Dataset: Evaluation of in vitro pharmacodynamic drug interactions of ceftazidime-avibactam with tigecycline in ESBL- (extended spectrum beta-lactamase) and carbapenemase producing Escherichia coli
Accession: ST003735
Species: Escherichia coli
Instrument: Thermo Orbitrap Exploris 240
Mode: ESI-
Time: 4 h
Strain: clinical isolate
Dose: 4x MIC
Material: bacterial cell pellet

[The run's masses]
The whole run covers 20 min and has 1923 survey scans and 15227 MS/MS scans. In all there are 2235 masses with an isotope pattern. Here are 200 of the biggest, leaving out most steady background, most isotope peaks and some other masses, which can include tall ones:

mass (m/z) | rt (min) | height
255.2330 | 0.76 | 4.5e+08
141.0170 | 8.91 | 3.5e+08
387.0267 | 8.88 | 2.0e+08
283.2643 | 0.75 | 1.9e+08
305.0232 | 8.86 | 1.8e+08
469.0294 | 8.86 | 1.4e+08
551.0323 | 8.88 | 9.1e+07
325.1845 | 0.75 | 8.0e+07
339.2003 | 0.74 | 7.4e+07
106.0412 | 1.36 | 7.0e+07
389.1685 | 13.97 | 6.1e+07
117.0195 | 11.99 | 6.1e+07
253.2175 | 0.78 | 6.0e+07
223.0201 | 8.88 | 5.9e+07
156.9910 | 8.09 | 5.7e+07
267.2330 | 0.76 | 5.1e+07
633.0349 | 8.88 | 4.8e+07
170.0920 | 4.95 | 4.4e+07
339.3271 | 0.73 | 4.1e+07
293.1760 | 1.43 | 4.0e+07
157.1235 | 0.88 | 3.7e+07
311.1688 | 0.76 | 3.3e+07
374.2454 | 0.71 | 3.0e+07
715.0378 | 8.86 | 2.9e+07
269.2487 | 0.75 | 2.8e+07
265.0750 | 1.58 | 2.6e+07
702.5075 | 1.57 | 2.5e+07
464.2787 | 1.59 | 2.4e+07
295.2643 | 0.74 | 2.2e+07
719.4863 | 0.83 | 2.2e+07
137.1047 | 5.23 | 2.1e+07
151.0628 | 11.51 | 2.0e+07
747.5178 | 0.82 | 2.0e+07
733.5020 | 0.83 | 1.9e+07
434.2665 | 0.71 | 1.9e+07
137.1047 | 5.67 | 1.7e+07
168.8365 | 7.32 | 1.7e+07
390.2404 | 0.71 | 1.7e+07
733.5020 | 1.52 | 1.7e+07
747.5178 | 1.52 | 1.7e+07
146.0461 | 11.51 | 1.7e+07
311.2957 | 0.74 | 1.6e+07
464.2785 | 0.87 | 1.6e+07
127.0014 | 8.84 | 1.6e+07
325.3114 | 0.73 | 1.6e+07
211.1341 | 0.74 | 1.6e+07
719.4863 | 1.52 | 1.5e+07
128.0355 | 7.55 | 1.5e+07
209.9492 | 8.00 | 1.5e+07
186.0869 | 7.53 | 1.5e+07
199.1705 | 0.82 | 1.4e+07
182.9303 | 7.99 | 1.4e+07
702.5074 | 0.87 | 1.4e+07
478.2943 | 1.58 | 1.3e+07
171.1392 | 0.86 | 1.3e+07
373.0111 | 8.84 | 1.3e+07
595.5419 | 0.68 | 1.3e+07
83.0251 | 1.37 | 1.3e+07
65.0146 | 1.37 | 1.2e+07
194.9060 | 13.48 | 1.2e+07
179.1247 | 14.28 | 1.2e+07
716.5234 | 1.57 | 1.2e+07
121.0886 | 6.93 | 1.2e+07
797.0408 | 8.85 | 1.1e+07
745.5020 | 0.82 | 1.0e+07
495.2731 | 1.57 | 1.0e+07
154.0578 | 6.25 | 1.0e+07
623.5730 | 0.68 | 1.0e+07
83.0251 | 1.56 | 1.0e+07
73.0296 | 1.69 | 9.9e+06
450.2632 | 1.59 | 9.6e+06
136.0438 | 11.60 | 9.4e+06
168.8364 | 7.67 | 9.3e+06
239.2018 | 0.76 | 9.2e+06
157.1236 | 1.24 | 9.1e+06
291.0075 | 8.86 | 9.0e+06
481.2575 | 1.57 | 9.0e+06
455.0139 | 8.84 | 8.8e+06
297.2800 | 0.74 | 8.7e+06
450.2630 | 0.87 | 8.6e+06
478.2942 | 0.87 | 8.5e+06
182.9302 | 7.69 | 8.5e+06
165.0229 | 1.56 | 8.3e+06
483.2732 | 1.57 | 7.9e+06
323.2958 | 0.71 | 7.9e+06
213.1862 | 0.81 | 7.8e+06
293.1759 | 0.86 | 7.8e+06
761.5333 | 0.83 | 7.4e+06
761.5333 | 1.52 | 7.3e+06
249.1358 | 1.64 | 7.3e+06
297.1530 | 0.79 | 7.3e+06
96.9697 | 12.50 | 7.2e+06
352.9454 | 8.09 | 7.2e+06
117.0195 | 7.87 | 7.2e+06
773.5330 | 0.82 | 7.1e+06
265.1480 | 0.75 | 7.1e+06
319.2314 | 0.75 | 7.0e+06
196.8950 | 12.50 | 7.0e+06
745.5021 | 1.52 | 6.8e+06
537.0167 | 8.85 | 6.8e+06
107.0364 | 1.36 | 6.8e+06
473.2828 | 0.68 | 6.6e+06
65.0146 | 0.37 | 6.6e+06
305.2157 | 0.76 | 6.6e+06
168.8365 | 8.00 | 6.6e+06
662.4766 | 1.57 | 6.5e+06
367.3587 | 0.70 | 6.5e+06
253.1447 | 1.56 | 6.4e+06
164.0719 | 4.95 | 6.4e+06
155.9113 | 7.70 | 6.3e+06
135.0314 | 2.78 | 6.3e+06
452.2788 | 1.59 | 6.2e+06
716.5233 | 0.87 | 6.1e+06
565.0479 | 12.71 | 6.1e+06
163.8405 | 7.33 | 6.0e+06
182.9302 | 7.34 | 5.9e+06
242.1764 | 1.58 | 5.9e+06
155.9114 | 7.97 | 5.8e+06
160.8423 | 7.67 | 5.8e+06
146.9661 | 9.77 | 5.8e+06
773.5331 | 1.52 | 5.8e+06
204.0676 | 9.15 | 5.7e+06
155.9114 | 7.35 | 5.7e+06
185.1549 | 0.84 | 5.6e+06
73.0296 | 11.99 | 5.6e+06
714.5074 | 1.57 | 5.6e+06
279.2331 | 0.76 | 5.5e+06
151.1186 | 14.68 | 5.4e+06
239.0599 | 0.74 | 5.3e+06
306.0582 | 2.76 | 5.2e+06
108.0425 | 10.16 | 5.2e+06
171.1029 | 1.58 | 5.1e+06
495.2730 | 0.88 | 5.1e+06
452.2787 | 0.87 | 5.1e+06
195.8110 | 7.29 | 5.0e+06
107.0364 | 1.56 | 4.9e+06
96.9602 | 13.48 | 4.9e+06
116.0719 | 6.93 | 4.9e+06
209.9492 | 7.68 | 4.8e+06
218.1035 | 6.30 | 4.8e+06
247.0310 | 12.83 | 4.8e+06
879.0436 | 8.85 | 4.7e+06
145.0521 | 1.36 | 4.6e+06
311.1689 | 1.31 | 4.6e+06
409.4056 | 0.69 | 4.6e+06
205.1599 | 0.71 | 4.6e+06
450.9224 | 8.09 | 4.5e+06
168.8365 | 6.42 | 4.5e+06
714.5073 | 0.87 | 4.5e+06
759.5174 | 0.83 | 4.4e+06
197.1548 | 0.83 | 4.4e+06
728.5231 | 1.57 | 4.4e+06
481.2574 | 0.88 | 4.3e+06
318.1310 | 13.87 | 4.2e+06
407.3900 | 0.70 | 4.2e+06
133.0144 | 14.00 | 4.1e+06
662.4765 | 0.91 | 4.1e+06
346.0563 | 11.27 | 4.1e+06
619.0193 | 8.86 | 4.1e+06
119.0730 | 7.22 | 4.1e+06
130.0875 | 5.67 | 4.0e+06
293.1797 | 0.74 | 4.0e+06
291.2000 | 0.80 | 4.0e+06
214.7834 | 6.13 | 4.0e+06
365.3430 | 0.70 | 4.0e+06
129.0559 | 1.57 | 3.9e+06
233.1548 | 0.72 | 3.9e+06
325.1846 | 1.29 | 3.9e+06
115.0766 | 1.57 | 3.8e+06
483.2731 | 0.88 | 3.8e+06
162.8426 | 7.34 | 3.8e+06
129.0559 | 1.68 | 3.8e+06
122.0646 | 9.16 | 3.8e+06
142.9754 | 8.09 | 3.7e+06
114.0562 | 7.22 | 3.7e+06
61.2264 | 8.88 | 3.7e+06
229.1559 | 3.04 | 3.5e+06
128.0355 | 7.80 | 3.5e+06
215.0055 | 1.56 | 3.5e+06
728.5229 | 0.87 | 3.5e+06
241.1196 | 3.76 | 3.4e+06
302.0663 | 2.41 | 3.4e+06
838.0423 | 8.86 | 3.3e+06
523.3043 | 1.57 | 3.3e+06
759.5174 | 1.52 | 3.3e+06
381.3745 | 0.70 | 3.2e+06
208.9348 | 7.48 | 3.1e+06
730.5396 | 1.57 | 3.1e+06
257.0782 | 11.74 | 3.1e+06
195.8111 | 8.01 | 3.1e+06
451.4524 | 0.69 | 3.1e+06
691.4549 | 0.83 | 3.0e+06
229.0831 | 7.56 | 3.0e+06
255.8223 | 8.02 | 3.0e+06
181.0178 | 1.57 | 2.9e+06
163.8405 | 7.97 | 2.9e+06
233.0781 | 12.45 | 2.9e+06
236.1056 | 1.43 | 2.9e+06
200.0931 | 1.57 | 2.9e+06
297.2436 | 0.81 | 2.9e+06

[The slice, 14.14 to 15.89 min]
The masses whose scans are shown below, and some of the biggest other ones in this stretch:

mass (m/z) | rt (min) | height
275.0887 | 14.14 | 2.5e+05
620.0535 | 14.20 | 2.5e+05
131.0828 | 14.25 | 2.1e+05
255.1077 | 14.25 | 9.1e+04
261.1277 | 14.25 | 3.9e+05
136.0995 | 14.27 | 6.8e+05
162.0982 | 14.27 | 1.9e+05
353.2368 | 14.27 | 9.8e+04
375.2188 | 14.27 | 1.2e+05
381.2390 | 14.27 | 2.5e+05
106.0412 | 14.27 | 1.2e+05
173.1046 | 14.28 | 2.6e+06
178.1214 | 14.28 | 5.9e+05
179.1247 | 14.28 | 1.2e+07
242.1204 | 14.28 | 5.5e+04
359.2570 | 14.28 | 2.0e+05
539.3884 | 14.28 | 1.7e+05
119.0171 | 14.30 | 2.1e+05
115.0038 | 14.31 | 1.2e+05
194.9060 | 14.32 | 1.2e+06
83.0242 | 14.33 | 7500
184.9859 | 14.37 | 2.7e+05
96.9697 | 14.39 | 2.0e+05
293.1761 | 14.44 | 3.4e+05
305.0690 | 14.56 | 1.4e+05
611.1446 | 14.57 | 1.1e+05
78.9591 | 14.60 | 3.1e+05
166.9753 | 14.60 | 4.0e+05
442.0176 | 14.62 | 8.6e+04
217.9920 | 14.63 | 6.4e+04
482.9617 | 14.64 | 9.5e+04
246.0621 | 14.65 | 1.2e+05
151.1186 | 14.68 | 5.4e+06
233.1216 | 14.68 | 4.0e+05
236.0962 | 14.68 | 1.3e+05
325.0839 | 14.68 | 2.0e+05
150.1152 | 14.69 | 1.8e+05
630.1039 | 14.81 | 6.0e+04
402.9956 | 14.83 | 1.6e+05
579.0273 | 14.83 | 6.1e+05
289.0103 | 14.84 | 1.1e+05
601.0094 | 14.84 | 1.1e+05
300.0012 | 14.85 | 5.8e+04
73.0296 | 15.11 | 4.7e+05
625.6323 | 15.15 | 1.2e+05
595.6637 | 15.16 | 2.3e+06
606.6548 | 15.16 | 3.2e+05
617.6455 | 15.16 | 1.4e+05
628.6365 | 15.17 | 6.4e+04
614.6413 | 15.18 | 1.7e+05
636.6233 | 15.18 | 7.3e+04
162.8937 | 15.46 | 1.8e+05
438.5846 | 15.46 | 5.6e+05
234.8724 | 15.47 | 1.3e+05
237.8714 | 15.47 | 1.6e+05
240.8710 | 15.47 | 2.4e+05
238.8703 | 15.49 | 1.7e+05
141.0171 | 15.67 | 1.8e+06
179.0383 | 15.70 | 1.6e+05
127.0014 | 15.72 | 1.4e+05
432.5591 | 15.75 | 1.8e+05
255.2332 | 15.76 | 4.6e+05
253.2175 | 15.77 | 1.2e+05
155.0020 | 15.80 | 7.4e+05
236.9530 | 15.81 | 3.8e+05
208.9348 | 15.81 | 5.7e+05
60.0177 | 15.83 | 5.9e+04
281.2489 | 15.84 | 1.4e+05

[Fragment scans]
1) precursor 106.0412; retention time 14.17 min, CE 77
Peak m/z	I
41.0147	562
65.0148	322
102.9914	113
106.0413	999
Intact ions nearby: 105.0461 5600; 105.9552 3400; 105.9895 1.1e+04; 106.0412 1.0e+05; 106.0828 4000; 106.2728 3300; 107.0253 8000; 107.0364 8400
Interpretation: Likely formula C5H5N3 ([M-H]-, ion C5H4N3-). Confidence 0.91.
Peak formulas, by exact mass: 106.0413 = precursor | 65.0148 = C3HN2- (loss of C2H3N)

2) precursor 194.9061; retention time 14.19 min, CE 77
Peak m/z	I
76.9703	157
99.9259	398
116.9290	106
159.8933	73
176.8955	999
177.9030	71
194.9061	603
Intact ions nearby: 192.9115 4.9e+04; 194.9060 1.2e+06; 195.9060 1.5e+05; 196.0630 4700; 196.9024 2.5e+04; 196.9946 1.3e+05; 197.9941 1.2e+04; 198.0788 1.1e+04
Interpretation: Likely inorganic or metal-containing ion. Confidence 0.80.

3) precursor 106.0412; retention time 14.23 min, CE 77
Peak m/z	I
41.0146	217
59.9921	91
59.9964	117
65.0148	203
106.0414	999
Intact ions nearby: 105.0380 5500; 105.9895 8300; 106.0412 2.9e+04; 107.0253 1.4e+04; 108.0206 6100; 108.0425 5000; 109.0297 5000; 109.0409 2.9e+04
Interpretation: Likely formula C5H5N3 ([M-H]-, ion C5H4N3-). Confidence 0.92.
Peak formulas, by exact mass: 106.0414 = precursor | 65.0148 = C3HN2- (loss of C2H3N)

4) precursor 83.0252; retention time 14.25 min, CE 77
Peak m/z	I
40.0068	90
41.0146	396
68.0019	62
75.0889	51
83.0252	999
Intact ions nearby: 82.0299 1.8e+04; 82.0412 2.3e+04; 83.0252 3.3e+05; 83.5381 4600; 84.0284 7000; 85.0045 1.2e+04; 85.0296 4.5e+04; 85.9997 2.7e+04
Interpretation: Likely formula C3H4N2O ([M-H]-, ion C3H3N2O-). Confidence 0.99.
Possible structures for C3H4N2O [M-H]- (probability): 0.43 N-cyanoacetamide, CC(=O)NC#N | 0.57 not listed
Peak formulas, by exact mass: 83.0252 = precursor | 68.0019 = C2N2O-•

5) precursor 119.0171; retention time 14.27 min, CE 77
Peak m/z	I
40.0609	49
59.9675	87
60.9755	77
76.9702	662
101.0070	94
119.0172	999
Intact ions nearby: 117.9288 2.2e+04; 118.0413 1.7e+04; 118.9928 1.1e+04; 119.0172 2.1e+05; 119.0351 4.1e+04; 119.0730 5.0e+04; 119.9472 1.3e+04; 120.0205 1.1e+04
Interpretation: Ion formula probably C4H7O2S-. Confidence 0.51. Class: Sulfonyls.
Peak formulas, by exact mass: 119.0172 = precursor | 101.0070 = C4H5OS- (loss of H2O) | 76.9702 = CHO2S- (loss of C3H6) | 60.9755 = CHOS- (loss of C3H6O)

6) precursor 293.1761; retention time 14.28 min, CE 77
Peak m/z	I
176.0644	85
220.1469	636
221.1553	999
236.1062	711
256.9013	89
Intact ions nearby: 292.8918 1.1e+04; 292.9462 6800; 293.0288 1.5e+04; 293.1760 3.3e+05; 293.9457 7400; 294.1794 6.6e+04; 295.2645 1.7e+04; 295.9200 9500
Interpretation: The ion is best explained as C17H25O4-.
Peak formulas, by exact mass: 236.1062 = C13H16O4-• | 221.1553 = C14H21O2- (loss of C3H4O2) | 220.1469 = C14H20O2-•

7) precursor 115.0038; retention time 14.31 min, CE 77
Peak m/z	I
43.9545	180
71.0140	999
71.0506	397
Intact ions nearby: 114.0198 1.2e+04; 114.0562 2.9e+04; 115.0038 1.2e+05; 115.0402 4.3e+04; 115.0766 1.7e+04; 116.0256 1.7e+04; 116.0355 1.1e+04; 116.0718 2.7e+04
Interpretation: Likely formula C4H4O4 ([M-H]-, ion C4H3O4-). Confidence 0.95.
Possible structures for C4H4O4 [M-H]- (probability): 0.48 Fumaric acid, O=C(O)C=CC(=O)O | 0.11 2-oxooxetane-3-carboxylic acid, O=C(O)C1COC1=O | 0.06 2-methyl-3-oxooxirane-2-carboxylic acid, CC1(C(=O)O)OC1=O | 0.35 not listed
Peak formulas, by exact mass: 71.0140 = C3H3O2- (loss of CO2)

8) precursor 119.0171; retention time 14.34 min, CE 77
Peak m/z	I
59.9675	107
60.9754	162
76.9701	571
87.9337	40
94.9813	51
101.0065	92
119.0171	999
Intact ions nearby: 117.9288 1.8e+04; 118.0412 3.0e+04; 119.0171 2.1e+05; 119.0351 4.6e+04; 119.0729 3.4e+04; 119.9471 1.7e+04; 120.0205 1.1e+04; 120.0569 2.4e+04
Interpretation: Ion formula probably C4H7O2S-. Confidence 0.51.
Peak formulas, by exact mass: 119.0171 = precursor | 101.0065 = C4H5OS- (loss of H2O) | 76.9701 = CHO2S- (loss of C3H6) | 60.9754 = CHOS- (loss of C3H6O)

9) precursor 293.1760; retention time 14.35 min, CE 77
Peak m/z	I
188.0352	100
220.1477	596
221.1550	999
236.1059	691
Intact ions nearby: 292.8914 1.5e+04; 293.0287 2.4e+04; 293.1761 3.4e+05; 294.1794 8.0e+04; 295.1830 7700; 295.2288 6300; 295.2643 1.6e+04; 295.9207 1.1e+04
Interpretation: Likely formula C17H26O4 ([M-H]-, ion C17H25O4-). Confidence 0.97.
Possible structures for C17H26O4 [M-H]- (probability): 0.36 CC(C)(C)C1=CC(O)(CCC(=O)O)C=C(C(C)(C)C)C1=O | 0.04 CCOC(=O)C1=CC(O)(C(C)(C)C)C(=O)C(C(C)(C)C)=C1 | 0.04 (3,5-ditert-butyl-4-hydroxyphenyl) 3-hydroxypropanoate, CC(C)(C)c1cc(OC(=O)CCO)cc(C(C)(C)C)c1O | 0.56 not listed
Peak formulas, by exact mass: 236.1059 = C13H16O4-• | 221.1550 = C14H21O2- (loss of C3H4O2) | 220.1477 = C14H20O2-•

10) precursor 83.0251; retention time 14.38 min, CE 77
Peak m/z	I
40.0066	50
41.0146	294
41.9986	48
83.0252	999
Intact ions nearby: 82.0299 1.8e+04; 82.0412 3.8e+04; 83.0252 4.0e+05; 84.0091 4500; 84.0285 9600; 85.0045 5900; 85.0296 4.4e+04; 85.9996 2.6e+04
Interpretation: Likely formula C3H4N2O ([M-H]-, ion C3H3N2O-). Confidence 0.98.
Possible structures for C3H4N2O [M-H]- (probability): 0.32 N-cyanoacetamide, CC(=O)NC#N | 0.68 not listed
Peak formulas, by exact mass: 83.0252 = precursor | 41.9986 = CNO- (loss of C2H3N)

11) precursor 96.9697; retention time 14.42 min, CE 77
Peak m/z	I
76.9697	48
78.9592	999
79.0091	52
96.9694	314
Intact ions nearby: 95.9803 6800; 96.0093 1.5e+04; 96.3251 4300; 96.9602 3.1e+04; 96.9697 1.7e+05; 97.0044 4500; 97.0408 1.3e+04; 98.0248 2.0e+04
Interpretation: Ion formula H2O4P-; adduct and structure open. May be an in-source fragment. Confidence 0.98.
Peak formulas, by exact mass: 96.9694 = precursor | 78.9592 = O3P- (loss of H2O)

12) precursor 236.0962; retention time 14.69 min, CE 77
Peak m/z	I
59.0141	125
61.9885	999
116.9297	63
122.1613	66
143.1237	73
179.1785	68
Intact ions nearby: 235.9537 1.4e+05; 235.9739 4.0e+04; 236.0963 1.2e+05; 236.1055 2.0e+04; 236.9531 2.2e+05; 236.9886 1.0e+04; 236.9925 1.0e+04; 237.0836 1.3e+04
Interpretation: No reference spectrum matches. Ranked ion formulas (unconfirmed): C9H18NO4S- 0.74. The spectrum may be mixed.

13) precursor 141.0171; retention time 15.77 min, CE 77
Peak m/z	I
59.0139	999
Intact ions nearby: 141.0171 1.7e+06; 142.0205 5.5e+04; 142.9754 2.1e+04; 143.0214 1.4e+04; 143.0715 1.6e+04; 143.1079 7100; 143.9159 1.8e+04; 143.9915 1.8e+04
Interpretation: Ion formula probably C4H6NaO4-. Another ion of the same compound would help confirm this. Confidence 0.85.
Peak formulas, by exact mass: 59.0139 = C2H3O2- (loss of C2H3NaO2)

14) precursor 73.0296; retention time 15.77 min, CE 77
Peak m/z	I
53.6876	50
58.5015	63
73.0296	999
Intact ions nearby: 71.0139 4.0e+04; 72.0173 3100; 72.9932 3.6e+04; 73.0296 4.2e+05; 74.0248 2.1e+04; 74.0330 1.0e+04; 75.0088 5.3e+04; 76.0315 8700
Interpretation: Ion formula C3H5O2-; adduct and structure open. A better scan would help confirm this.

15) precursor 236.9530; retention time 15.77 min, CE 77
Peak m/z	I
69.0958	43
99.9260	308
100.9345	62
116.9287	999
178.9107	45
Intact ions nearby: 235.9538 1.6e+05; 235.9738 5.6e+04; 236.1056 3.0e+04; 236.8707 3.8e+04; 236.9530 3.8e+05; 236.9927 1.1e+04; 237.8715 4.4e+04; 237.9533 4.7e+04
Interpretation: Likely inorganic or metal-containing ion. A better scan would help confirm this. Confidence 0.78.

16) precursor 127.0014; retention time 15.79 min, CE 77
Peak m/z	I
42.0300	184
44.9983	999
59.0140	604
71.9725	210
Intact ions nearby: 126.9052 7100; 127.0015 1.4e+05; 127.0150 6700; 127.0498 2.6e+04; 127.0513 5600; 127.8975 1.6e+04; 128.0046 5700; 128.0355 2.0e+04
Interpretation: Likely salt cluster ion: C3H4O4Na-. Confidence 0.96.

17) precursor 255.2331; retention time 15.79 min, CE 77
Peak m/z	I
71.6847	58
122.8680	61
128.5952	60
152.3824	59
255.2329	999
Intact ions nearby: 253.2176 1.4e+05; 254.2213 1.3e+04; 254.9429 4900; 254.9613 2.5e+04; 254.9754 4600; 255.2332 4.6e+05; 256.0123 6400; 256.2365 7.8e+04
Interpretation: Ion formula C16H31O2-; adduct and structure open. A better scan would help confirm this.

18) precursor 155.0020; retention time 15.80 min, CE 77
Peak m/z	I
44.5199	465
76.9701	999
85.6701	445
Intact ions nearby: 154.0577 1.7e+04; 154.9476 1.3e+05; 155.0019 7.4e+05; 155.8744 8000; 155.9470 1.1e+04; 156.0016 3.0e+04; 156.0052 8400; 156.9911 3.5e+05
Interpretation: Ion formula probably C3H7O5S-. A better scan would help confirm this. Confidence 0.89.
Peak formulas, by exact mass: 76.9701 = CHO2S- (loss of C2H6O3)

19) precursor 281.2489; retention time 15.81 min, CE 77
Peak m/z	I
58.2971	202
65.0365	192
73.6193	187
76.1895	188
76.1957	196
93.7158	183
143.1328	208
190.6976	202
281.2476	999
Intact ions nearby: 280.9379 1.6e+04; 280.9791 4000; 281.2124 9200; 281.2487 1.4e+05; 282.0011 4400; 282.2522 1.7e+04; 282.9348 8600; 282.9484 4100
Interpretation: Ion formula C18H33O2-; adduct and structure open. A better scan would help confirm this. Much of the strong signal is not assigned to this ion.

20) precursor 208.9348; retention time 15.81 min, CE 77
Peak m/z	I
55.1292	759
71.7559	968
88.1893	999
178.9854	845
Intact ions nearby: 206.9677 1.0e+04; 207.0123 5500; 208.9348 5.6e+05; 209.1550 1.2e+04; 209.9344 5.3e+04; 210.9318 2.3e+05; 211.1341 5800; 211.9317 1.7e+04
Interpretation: Ion formula probably C5H3Cl2N2OS-. A better scan would help confirm this. Much of the strong signal is not assigned to this ion.

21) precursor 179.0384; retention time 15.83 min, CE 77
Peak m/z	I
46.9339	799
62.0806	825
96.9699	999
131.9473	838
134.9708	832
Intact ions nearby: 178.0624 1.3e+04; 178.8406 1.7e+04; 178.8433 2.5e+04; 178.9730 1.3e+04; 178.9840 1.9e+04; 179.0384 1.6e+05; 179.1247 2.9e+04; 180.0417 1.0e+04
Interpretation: Likely inorganic or metal-containing ion. Confidence 0.65.

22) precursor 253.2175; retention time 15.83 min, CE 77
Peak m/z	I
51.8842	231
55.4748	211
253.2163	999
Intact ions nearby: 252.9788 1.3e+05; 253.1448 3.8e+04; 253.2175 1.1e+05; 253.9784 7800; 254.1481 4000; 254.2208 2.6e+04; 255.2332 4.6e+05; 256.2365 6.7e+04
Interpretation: Ion formula C16H29O2-; adduct and structure open. A better scan would help confirm this. The spectrum may be mixed.

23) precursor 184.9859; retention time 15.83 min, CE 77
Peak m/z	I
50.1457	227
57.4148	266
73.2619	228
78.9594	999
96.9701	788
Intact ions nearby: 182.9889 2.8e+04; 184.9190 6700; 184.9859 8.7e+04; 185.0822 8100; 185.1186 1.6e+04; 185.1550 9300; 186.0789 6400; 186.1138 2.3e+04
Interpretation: [M-H]- of C3H7O7P; best candidate, uncertain: 3-phosphoglyceric acid, O=C(O)C(O)COP(=O)(O)O. Confidence 0.59.
Possible structures for C3H7O7P [M-H]- (probability): 0.59 3-phosphoglyceric acid, O=C(O)C(O)COP(=O)(O)O | 0.22 2-phosphoglyceric acid, O=C(O)C(CO)OP(=O)(O)O | 0.03 phosphono 2,3-dihydroxypropanoate, O=C(OP(=O)(O)O)C(O)CO | 0.16 not listed
Peak formulas, by exact mass: 96.9701 = H2O4P- (loss of C3H4O3) | 78.9594 = O3P-

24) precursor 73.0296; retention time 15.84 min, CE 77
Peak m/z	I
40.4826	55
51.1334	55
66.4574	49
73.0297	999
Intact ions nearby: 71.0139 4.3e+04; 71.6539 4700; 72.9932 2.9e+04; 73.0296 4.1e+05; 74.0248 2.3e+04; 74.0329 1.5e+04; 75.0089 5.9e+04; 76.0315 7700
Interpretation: Ion formula C3H5O2-; adduct and structure open. A better scan would help confirm this.

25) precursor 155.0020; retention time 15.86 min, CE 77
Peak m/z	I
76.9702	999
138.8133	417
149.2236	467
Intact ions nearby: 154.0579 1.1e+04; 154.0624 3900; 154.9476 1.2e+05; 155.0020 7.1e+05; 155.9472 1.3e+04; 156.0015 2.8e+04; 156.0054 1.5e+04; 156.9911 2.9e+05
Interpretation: Ion formula probably C3H7O5S-. A better scan would help confirm this. Confidence 0.87.
Peak formulas, by exact mass: 76.9702 = CHO2S- (loss of C2H6O3)

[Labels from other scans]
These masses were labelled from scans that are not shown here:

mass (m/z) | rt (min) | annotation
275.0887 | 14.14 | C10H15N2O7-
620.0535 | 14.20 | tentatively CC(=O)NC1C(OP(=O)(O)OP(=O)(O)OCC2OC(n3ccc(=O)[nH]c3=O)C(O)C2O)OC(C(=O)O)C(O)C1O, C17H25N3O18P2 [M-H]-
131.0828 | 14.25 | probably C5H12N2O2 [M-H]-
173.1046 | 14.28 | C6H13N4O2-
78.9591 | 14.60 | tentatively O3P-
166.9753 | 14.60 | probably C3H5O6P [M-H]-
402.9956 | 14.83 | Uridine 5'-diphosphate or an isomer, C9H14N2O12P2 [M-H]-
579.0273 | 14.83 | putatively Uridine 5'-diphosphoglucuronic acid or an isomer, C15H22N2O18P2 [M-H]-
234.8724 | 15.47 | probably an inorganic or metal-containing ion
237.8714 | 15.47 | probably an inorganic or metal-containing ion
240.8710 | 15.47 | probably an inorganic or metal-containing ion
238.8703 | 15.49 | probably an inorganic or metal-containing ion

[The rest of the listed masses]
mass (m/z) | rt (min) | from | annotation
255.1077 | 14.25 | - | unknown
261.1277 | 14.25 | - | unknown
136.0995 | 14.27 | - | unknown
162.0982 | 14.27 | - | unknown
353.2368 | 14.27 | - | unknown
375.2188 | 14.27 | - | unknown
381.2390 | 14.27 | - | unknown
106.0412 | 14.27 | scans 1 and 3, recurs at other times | probably C5H5N3 [M-H]- (perhaps background, or a peak's tail)
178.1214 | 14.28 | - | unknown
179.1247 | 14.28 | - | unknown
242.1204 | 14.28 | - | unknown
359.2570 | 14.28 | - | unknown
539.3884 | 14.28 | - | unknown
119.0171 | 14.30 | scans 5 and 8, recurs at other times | tentatively C4H7O2S- (perhaps background, or a peak's tail)
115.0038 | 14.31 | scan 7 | probably C4H4O4 [M-H]-
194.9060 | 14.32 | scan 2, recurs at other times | probably an inorganic or metal-containing ion (perhaps background, or a peak's tail)
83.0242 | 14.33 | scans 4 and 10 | probably C3H4N2O [M-H]-
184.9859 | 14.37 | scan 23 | tentatively 3-phosphoglyceric acid, C3H7O7P [M-H]-
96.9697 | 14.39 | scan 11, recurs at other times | probably H2O4P- (perhaps background, or a peak's tail)
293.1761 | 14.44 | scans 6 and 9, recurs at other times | probably C17H26O4 [M-H]- (perhaps background, or a peak's tail)
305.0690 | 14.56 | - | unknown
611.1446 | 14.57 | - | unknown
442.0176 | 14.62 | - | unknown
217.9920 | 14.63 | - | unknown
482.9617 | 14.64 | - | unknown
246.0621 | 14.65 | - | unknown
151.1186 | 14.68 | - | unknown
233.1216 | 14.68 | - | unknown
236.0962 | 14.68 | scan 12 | unknown
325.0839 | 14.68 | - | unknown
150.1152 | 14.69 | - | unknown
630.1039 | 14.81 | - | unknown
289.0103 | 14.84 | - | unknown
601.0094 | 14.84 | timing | probably [M+Na-2H]- of the molecule that gives 579.0273 (putatively Uridine 5'-diphosphoglucuronic acid or an isomer)
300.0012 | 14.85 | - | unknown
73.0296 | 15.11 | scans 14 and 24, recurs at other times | probably C3H5O2- (perhaps background, or a peak's tail)
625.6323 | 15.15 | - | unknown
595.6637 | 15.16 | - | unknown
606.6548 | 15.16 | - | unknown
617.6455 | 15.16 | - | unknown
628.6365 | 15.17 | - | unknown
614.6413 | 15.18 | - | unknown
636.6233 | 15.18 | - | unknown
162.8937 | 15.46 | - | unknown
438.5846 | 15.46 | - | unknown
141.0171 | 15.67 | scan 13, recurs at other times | tentatively C4H6NaO4- (perhaps background, or a peak's tail)
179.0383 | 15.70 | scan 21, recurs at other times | probably an inorganic or metal-containing ion (perhaps background, or a peak's tail)
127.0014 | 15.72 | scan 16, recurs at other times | probably a salt cluster ion (perhaps background, or a peak's tail)
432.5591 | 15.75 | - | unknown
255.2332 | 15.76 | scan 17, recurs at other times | probably C16H31O2- (perhaps background, or a peak's tail)
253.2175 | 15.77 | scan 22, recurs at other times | probably C16H29O2- (the spectrum may be mixed) (perhaps background, or a peak's tail)
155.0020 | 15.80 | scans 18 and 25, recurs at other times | tentatively C3H7O5S- (perhaps background, or a peak's tail)
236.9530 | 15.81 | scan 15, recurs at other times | probably an inorganic or metal-containing ion (perhaps background, or a peak's tail)
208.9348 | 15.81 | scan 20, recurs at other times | tentatively C5H3Cl2N2OS- (the spectrum may be mixed) (perhaps background, or a peak's tail)
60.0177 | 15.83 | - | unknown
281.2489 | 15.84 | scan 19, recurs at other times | probably C18H33O2- (the spectrum may be mixed) (perhaps background, or a peak's tail)

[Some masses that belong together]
- At 14.83 min, 2 masses probably come from one molecule, putatively Uridine 5'-diphosphoglucuronic acid or an isomer (C15H22N2O18P2): 579.0273 [M-H]- and 601.0094 [M+Na-2H]-.